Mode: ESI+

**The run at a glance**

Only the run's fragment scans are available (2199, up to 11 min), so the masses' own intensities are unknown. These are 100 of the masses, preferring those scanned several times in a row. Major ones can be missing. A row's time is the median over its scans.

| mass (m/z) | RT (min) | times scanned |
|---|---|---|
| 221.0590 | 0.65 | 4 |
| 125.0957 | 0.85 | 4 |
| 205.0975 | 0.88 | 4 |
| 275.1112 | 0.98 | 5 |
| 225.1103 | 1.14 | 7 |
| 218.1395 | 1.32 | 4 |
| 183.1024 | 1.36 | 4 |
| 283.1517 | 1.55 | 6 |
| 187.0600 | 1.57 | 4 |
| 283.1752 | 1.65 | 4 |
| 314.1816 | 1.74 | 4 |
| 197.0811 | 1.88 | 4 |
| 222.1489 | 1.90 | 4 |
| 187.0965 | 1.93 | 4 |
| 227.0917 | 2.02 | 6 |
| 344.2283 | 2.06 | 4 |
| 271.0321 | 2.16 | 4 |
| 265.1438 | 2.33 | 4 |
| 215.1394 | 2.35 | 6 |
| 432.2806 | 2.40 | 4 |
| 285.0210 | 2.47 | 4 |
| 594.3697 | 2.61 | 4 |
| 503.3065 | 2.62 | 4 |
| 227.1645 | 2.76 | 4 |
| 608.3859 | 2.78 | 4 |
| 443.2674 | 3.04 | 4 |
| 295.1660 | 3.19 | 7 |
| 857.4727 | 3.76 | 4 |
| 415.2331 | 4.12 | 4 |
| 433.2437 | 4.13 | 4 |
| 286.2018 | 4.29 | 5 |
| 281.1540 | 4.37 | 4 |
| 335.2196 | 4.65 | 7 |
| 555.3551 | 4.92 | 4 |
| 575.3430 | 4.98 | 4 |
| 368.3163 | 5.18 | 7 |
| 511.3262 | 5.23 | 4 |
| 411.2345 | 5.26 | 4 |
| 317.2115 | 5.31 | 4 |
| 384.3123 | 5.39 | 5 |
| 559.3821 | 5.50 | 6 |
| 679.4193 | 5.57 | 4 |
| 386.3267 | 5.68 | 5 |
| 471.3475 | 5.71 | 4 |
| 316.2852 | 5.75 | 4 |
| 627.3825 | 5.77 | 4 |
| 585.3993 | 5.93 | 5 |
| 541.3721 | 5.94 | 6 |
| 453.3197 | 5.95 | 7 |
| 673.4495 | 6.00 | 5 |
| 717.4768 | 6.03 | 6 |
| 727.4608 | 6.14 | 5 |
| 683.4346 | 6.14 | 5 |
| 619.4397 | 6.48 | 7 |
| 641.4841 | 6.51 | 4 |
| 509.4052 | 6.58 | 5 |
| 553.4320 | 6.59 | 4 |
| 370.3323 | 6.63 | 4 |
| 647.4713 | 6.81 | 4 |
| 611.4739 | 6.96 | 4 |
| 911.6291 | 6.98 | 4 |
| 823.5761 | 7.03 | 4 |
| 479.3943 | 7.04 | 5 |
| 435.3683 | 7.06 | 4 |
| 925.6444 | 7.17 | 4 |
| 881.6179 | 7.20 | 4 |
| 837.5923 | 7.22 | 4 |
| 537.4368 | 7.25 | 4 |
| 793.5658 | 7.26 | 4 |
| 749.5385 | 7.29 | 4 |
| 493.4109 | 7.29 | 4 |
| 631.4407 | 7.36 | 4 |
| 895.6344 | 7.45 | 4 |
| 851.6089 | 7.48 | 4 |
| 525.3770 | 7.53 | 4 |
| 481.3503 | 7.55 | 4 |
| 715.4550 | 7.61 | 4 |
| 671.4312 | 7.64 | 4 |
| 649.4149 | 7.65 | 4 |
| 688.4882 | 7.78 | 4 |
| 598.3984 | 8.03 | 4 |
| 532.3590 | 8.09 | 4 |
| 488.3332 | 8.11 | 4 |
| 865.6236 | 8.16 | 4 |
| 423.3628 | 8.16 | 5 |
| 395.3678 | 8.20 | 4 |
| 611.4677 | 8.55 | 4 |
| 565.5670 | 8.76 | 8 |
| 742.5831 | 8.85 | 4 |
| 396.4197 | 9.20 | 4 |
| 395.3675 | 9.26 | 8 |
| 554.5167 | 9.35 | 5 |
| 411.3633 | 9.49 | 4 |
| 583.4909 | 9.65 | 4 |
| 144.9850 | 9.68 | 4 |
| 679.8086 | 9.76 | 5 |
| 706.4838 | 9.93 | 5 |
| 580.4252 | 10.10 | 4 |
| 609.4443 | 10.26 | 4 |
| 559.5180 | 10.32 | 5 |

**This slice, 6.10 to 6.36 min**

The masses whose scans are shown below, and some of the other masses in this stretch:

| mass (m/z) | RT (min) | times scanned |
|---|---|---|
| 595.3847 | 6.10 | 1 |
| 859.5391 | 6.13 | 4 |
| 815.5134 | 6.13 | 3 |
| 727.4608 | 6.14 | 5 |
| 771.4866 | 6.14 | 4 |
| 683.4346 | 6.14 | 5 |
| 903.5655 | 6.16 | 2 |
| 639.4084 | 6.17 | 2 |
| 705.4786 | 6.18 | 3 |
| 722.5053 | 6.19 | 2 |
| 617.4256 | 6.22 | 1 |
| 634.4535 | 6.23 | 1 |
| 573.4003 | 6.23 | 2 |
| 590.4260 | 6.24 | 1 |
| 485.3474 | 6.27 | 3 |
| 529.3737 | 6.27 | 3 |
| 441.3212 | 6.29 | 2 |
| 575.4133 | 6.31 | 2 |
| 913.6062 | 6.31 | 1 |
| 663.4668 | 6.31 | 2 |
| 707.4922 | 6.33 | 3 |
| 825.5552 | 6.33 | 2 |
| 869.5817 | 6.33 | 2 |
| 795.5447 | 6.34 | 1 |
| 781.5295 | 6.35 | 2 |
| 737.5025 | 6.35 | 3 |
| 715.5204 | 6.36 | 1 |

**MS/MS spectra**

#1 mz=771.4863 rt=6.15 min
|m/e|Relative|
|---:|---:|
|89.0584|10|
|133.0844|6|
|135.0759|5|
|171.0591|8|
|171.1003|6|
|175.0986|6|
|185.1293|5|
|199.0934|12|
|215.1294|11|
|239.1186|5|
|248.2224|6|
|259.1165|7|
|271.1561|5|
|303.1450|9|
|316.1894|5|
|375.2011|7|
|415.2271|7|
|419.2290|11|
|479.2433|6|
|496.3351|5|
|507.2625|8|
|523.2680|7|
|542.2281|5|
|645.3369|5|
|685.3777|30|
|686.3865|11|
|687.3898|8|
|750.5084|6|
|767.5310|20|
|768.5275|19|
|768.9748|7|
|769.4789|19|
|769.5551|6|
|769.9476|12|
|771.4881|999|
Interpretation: Tentative composition C41H71O13+. This scan alone may not settle the call.

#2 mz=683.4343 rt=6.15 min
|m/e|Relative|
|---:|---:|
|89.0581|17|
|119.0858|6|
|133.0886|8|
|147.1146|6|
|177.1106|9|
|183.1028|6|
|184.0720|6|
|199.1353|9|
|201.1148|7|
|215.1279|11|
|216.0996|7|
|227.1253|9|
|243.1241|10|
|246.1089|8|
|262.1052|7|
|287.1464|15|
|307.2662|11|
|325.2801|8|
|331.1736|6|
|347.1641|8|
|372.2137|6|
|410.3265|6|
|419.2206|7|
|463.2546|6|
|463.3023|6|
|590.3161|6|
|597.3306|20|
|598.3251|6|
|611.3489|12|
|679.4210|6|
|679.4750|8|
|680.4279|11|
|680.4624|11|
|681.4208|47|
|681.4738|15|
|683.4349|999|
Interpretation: Tentative composition C37H63O11+. This scan alone may not settle the call.

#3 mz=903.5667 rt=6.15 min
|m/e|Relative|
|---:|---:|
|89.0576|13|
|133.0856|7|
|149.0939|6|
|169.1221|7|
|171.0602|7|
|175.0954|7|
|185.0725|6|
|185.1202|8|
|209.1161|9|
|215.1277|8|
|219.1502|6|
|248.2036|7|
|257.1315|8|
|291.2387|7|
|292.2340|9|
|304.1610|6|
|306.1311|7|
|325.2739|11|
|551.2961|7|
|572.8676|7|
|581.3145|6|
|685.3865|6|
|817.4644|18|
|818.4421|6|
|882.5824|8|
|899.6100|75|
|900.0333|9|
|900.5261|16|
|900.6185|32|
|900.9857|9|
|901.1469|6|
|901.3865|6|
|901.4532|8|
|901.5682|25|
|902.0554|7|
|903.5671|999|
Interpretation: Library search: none. No formula scored well. By mass alone: 169.1221 C10H17O2+, 133.0856 C6H13O3+.

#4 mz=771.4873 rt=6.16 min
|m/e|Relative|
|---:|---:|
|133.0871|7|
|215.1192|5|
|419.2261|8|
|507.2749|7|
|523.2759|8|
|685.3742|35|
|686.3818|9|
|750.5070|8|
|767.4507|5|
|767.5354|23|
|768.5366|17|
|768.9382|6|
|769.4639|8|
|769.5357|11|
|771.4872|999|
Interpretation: Tentative composition C41H71O13+. This scan alone may not settle the call.

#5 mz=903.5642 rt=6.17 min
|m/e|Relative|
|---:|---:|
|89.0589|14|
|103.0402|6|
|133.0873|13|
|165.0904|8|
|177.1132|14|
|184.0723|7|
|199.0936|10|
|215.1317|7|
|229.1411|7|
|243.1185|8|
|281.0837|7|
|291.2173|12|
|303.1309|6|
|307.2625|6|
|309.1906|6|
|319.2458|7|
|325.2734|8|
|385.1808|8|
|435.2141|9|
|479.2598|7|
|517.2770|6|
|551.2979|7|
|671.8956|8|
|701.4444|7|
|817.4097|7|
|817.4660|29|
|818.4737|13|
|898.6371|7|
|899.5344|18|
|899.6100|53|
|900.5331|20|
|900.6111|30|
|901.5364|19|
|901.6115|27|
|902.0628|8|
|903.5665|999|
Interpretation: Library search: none. No formula scored well. By mass alone: 89.0589 C4H9O2+. Commonly read as 89.0589 (polyethylene glycol unit), though other structures fit.

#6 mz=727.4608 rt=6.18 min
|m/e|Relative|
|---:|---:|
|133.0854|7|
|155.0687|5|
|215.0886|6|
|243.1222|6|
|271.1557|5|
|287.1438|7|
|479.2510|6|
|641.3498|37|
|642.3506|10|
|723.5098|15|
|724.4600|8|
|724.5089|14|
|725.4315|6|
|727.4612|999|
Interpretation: Tentative composition C39H67O12+. This scan alone may not settle the call.

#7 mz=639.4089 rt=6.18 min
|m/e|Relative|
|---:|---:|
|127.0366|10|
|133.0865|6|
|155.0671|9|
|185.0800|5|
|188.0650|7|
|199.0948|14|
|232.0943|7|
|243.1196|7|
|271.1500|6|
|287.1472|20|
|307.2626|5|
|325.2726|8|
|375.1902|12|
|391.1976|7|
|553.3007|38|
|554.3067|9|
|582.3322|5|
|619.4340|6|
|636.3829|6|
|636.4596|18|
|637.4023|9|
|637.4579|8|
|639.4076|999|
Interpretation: The ion is C35H59O10+. This scan alone may not settle the call.

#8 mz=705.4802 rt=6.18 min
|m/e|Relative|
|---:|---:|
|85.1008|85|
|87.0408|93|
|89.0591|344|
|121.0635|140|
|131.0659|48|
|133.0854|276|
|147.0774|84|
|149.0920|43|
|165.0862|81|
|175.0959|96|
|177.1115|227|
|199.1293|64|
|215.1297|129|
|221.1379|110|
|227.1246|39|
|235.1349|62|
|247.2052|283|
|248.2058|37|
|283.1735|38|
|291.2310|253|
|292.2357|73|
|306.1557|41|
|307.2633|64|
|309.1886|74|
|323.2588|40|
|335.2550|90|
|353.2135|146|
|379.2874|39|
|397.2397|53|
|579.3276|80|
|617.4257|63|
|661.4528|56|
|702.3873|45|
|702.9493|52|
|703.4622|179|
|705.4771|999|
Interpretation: Tentative composition C37H69O12+.
Annotated peaks:
705.4771: C37H69O12+ (precursor)
661.4528: C35H65O11+ (loss of C2H4O)
617.4257: C33H61O10+ (loss of C4H8O2)
323.2588: C20H35O3+
307.2633: C20H35O2+
291.2310: C19H31O2+
283.1735: C12H27O7+
247.2052: C17H27O+
221.1379: C10H21O5+
177.1115: C8H17O4+
175.0959: C8H15O4+
133.0854: C6H13O3+
89.0591: C4H9O2+
85.1008: C6H13+
Candidates for C37H68O12 [M+H]+, with the chance of each:
CCCCCCCCCc1ccc(OCCOCCOCCOCCOCCOCCOCCOCCOCCOCCOCCO)cc1: 0.34
CCCCCCC(C)(C)c1ccc(OCCOCCOCCOCCOCCOCCOCCOCCOCCOCCOCCO)cc1: 0.10
other: 0.56

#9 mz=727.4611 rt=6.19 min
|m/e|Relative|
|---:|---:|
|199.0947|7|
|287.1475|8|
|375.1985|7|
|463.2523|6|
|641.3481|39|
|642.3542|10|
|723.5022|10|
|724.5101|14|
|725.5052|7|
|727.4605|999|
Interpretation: Tentative composition C39H67O12+. This scan alone may not settle the call.

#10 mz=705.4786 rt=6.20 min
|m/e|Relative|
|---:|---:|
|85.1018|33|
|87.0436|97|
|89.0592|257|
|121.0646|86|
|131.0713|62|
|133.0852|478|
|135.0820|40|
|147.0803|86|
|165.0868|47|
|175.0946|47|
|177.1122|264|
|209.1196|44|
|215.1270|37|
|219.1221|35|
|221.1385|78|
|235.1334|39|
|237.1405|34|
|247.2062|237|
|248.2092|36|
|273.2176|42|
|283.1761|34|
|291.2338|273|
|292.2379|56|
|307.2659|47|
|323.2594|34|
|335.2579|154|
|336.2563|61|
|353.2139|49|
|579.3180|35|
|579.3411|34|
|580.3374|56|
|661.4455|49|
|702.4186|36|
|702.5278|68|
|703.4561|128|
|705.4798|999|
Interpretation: Tentative composition C37H69O12+.
Annotated peaks:
705.4798: C37H69O12+ (precursor)
335.2579: C21H35O3+
247.2062: C17H27O+
235.1334: C14H19O3+
221.1385: C10H21O5+
219.1221: C10H19O5+
215.1270: C11H19O4+
177.1122: C8H17O4+
147.0803: C10H11O+
133.0852: C6H13O3+
121.0646: C8H9O+
89.0592: C4H9O2+
87.0436: C4H7O2+
85.1018: C6H13+
Candidates for C37H68O12 [M+H]+, with the chance of each:
CCCCCCCCCc1ccc(OCCOCCOCCOCCOCCOCCOCCOCCOCCOCCOCCO)cc1: 0.34
CCCCCCC(C)(C)c1ccc(OCCOCCOCCOCCOCCOCCOCCOCCOCCOCCOCCO)cc1: 0.10
other: 0.56

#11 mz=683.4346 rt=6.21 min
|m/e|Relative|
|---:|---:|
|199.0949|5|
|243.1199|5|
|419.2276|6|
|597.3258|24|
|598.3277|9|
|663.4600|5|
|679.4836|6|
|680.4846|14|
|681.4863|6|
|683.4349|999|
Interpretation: Tentative composition C37H63O11+. This scan alone may not settle the call.

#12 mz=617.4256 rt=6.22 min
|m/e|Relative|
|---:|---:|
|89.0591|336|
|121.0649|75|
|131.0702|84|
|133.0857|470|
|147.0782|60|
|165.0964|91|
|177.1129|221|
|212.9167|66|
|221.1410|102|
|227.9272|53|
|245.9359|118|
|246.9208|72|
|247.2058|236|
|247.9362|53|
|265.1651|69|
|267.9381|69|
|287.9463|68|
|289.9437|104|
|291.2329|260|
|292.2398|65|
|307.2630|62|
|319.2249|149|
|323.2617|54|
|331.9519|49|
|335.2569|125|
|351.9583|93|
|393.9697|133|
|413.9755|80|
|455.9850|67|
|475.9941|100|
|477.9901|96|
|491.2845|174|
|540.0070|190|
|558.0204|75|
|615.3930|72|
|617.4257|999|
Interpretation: Nonoxynol-9, CCCCCCCCCc1ccc(OCCOCCOCCOCCOCCOCCOCCOCCOCCO)cc1 or a close isomer (C33H60O10, [M+H]+).

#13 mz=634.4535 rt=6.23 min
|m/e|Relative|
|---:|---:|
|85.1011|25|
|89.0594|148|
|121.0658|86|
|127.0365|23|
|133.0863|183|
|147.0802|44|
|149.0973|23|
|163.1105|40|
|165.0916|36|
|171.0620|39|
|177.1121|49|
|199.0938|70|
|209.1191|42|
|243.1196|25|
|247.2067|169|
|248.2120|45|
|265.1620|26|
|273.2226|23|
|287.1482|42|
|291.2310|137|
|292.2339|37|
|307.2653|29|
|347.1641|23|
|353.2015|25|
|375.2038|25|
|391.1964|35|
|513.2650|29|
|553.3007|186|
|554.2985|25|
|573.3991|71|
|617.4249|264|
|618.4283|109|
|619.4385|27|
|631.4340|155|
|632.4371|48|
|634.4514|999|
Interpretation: Comes out with scan 12, and together they fit one molecule, C33H60O10, as [M+H]+ there and [M+NH4]+ here. Nonoxynol-9, CCCCCCCCCc1ccc(OCCOCCOCCOCCOCCOCCOCCOCCOCCO)cc1 or a close isomer (C33H60O10, [M+NH4]+).
Annotated peaks:
634.4514: C33H64NO10+ (precursor)
617.4249: C33H61O10+ (loss of NH3)
573.3991: C31H57O9+ (loss of C2H7NO)
391.1964: C18H31O9+
291.2310: C19H31O2+
287.1482: C14H23O6+
209.1191: C15H15N+•
177.1121: C8H17O4+
165.0916: C10H13O2+
163.1105: C11H15O+
147.0802: C10H11O+
133.0863: C6H13O3+
89.0594: C4H9O2+
85.1011: C6H13+
Candidates for C33H60O10 [M+NH4]+, with the chance of each:
Nonoxynol-9, CCCCCCCCCc1ccc(OCCOCCOCCOCCOCCOCCOCCOCCOCCO)cc1: 0.41
CCCCCCC(C)(C)c1ccc(OCCOCCOCCOCCOCCOCCOCCOCCOCCO)cc1: 0.08
CCC(C)CC(C)(CC)c1ccc(OCCOCCOCCOCCOCCOCCOCCOCCOCCO)cc1: 0.04
other: 0.47

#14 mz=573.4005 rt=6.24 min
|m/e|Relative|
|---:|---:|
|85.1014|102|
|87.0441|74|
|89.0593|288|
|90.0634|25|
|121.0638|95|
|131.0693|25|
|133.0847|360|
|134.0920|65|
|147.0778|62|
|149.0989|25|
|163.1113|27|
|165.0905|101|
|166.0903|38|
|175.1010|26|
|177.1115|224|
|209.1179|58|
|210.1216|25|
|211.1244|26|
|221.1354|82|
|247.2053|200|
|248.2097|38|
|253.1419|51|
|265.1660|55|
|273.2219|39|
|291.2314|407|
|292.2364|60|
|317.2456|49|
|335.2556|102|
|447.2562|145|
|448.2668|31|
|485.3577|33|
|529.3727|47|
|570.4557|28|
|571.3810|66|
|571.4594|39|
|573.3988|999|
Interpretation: C31H57O9+; most likely C31H56O9 as [M+H]+. No structure assigned.
Annotated peaks:
573.3988: C31H57O9+ (precursor)
529.3727: C29H53O8+ (loss of C2H4O)
447.2562: C22H39O9+ (loss of C9H18)
291.2314: C19H31O2+
273.2219: C19H29O+
247.2053: C17H27O+
209.1179: C12H17O3+
165.0905: C10H13O2+
163.1113: C11H15O+
131.0693: C6H11O3+
121.0638: C8H9O+
87.0441: C4H7O2+
85.1014: C6H13+
Candidates for C31H56O9 [M+H]+, with the chance of each:
CCCCCCC(C)(C)c1ccc(OCCOCCOCCOCCOCCOCCOCCOCCO)cc1: 0.18
CCCCCCCCCc1ccc(OCCOCCOCCOCCOCCOCCOCCOCCO)cc1: 0.15
other: 0.67

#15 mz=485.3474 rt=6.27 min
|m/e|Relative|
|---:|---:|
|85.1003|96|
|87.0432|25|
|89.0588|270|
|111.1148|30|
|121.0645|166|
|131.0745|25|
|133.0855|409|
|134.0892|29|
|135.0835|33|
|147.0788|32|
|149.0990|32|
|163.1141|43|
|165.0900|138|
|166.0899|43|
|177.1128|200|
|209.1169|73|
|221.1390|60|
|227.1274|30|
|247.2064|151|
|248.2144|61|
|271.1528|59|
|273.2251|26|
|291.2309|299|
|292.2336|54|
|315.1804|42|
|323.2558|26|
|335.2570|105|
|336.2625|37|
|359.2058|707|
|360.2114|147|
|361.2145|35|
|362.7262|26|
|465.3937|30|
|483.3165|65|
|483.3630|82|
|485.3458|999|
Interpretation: Tentatively CCCCCCCCCc1ccc(OCCOCCOCCOCCOCCOCCO)cc1 or a related isomer (C27H48O7, [M+H]+). Likely class: Benzene and substituted derivatives.
Annotated peaks:
485.3458: C27H49O7+ (precursor)
359.2058: C18H31O7+ (loss of C9H18)
335.2570: C21H35O3+ (loss of C6H14O4)
315.1804: C16H27O6+ (loss of C11H22O)
291.2309: C19H31O2+ (loss of C8H18O5)
271.1528: C14H23O5+
227.1274: C12H19O4+
209.1169: C12H17O3+
165.0900: C10H13O2+
121.0645: C8H9O+
85.1003: C6H13+
Candidates for C27H48O7 [M+H]+, with the chance of each:
CCCCCCCCCc1ccc(OCCOCCOCCOCCOCCOCCO)cc1: 0.11
CCCCCCC(C)(C)c1ccc(OCCOCCOCCOCCOCCOCCO)cc1: 0.11
other: 0.78

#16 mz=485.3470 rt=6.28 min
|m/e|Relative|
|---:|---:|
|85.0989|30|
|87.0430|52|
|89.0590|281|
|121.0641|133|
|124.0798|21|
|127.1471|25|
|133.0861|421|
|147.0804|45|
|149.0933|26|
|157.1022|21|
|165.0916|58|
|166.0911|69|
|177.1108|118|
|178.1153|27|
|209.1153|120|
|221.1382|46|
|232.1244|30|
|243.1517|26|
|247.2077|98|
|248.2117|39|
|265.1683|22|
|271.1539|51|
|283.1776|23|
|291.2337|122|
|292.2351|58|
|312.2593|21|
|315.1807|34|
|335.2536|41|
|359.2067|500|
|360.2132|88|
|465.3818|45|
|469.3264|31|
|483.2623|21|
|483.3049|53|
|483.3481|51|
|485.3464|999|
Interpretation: C27H49O7+; most likely C27H48O7 as [M+H]+. No structure assigned. Likely class: Benzene and substituted derivatives.
Annotated peaks:
485.3464: C27H49O7+ (precursor)
359.2067: C18H31O7+ (loss of C9H18)
315.1807: C16H27O6+ (loss of C11H22O)
271.1539: C14H23O5+
165.0916: C10H13O2+
147.0804: C10H11O+
127.1471: C9H19+
121.0641: C8H9O+
87.0430: C4H7O2+
Candidates for C27H48O7 [M+H]+, with the chance of each:
CCCCCCC(C)(C)c1ccc(OCCOCCOCCOCCOCCOCCO)cc1: 0.26
CCCCCCCCCc1ccc(OCCOCCOCCOCCOCCOCCO)cc1: 0.05
other: 0.69

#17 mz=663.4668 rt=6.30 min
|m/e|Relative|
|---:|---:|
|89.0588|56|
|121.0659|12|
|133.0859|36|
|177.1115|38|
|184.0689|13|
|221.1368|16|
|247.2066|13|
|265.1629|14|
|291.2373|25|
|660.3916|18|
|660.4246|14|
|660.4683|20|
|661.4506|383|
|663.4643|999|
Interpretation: Tentative composition C33H68NaO11+. Another ion of the same compound would help confirm this.

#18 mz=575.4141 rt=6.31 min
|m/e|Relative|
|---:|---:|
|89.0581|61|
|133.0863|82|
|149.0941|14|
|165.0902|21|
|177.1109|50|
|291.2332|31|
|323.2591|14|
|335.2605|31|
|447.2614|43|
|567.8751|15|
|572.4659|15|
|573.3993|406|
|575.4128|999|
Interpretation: Tentative composition C29H60NaO9+. Another ion of the same compound would help confirm this.

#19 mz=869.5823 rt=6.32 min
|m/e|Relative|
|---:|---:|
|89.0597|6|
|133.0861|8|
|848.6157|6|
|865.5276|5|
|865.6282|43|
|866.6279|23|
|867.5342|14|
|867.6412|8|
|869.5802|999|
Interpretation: Tentative composition C42H86NaO16+. Another ion of the same compound would help confirm this.

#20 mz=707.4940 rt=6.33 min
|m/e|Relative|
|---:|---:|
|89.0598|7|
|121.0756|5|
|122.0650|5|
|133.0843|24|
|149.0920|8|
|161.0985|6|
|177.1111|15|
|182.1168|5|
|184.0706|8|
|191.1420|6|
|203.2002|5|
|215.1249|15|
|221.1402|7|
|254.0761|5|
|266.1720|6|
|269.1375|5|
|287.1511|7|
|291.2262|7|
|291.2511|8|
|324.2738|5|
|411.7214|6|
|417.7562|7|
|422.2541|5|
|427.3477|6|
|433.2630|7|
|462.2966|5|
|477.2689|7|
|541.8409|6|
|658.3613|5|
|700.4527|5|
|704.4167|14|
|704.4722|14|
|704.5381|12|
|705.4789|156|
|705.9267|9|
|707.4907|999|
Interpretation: Tentative composition C46H69NaO2P+. This scan alone may not settle the call.

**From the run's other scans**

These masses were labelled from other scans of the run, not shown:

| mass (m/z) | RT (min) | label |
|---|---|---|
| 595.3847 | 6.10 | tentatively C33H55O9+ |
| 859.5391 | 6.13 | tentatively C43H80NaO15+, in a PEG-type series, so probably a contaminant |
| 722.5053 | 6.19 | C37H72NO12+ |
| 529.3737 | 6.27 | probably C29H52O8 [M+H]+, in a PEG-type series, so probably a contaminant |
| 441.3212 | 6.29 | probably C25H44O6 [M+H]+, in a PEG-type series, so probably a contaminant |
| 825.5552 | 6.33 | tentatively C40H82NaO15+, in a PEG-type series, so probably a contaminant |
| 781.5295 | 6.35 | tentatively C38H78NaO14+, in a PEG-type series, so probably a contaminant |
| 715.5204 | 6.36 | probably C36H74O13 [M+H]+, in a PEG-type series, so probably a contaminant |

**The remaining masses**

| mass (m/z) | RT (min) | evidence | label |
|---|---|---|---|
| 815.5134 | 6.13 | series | likely an ethoxylated polymer, one of a series 44.026 Da apart in neutral mass |
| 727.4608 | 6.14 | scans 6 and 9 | tentatively C39H67O12+, in a PEG-type series, so probably a contaminant |
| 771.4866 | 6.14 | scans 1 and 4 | tentatively C41H71O13+, in a PEG-type series, so probably a contaminant |
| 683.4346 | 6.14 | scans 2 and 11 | tentatively C37H63O11+, in a PEG-type series, so probably a contaminant |
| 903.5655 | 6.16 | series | likely an ethoxylated polymer, one of a series 44.026 Da apart in neutral mass |
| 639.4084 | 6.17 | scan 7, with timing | probably C35H59O10+, though it may just be [M+Na]+ of the molecule that gives 617.4256 (likely Nonoxynol-9 or an isomer), usually a lab contaminant |
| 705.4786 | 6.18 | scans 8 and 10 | tentatively C37H69O12+ |
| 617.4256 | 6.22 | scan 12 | likely Nonoxynol-9 or an isomer, C33H60O10 [M+H]+, usually a lab contaminant |
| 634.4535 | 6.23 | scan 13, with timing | probably [M+NH4]+ of the molecule that gives 617.4256 (likely Nonoxynol-9 or an isomer), usually a lab contaminant |
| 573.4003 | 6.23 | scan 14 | probably C31H56O9 [M+H]+, in a PEG-type series, so probably a contaminant |
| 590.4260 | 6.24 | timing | probably [M+NH4]+ of the molecule that gives 573.4003 (C31H56O9), in a PEG-type series, so probably a contaminant |
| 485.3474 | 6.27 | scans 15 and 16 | tentatively CCCCCCCCCc1ccc(OCCOCCOCCOCCOCCOCCO)cc1 or an isomer, C27H48O7 [M+H]+, usually a lab contaminant |
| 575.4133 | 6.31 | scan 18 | tentatively C29H60NaO9+ |
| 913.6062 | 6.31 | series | likely an ethoxylated polymer, one of a series 44.026 Da apart in neutral mass |
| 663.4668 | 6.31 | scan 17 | tentatively C33H68NaO11+ |
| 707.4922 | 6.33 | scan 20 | tentatively C46H69NaO2P+ |
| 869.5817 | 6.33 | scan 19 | tentatively C42H86NaO16+, in a PEG-type series, so probably a contaminant |
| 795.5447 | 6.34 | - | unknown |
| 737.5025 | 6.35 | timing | probably [M+Na]+ of the molecule that gives 715.5204 (C36H74O13), in a PEG-type series, so probably a contaminant |

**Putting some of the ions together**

- At 6.22 min, 2 masses probably come from one molecule, likely Nonoxynol-9 or an isomer (C33H60O10), usually a lab contaminant: 617.4256 [M+H]+ and 634.4535 [M+NH4]+.
- At 6.23 min, 2 masses probably come from one molecule, C31H56O9, in a PEG-type series, so probably a contaminant: 573.4003 [M+H]+ and 590.4260 [M+NH4]+.
- At 6.36 min, 2 masses probably come from one molecule, C36H74O13, in a PEG-type series, so probably a contaminant: 715.5204 [M+H]+ and 737.5025 [M+Na]+.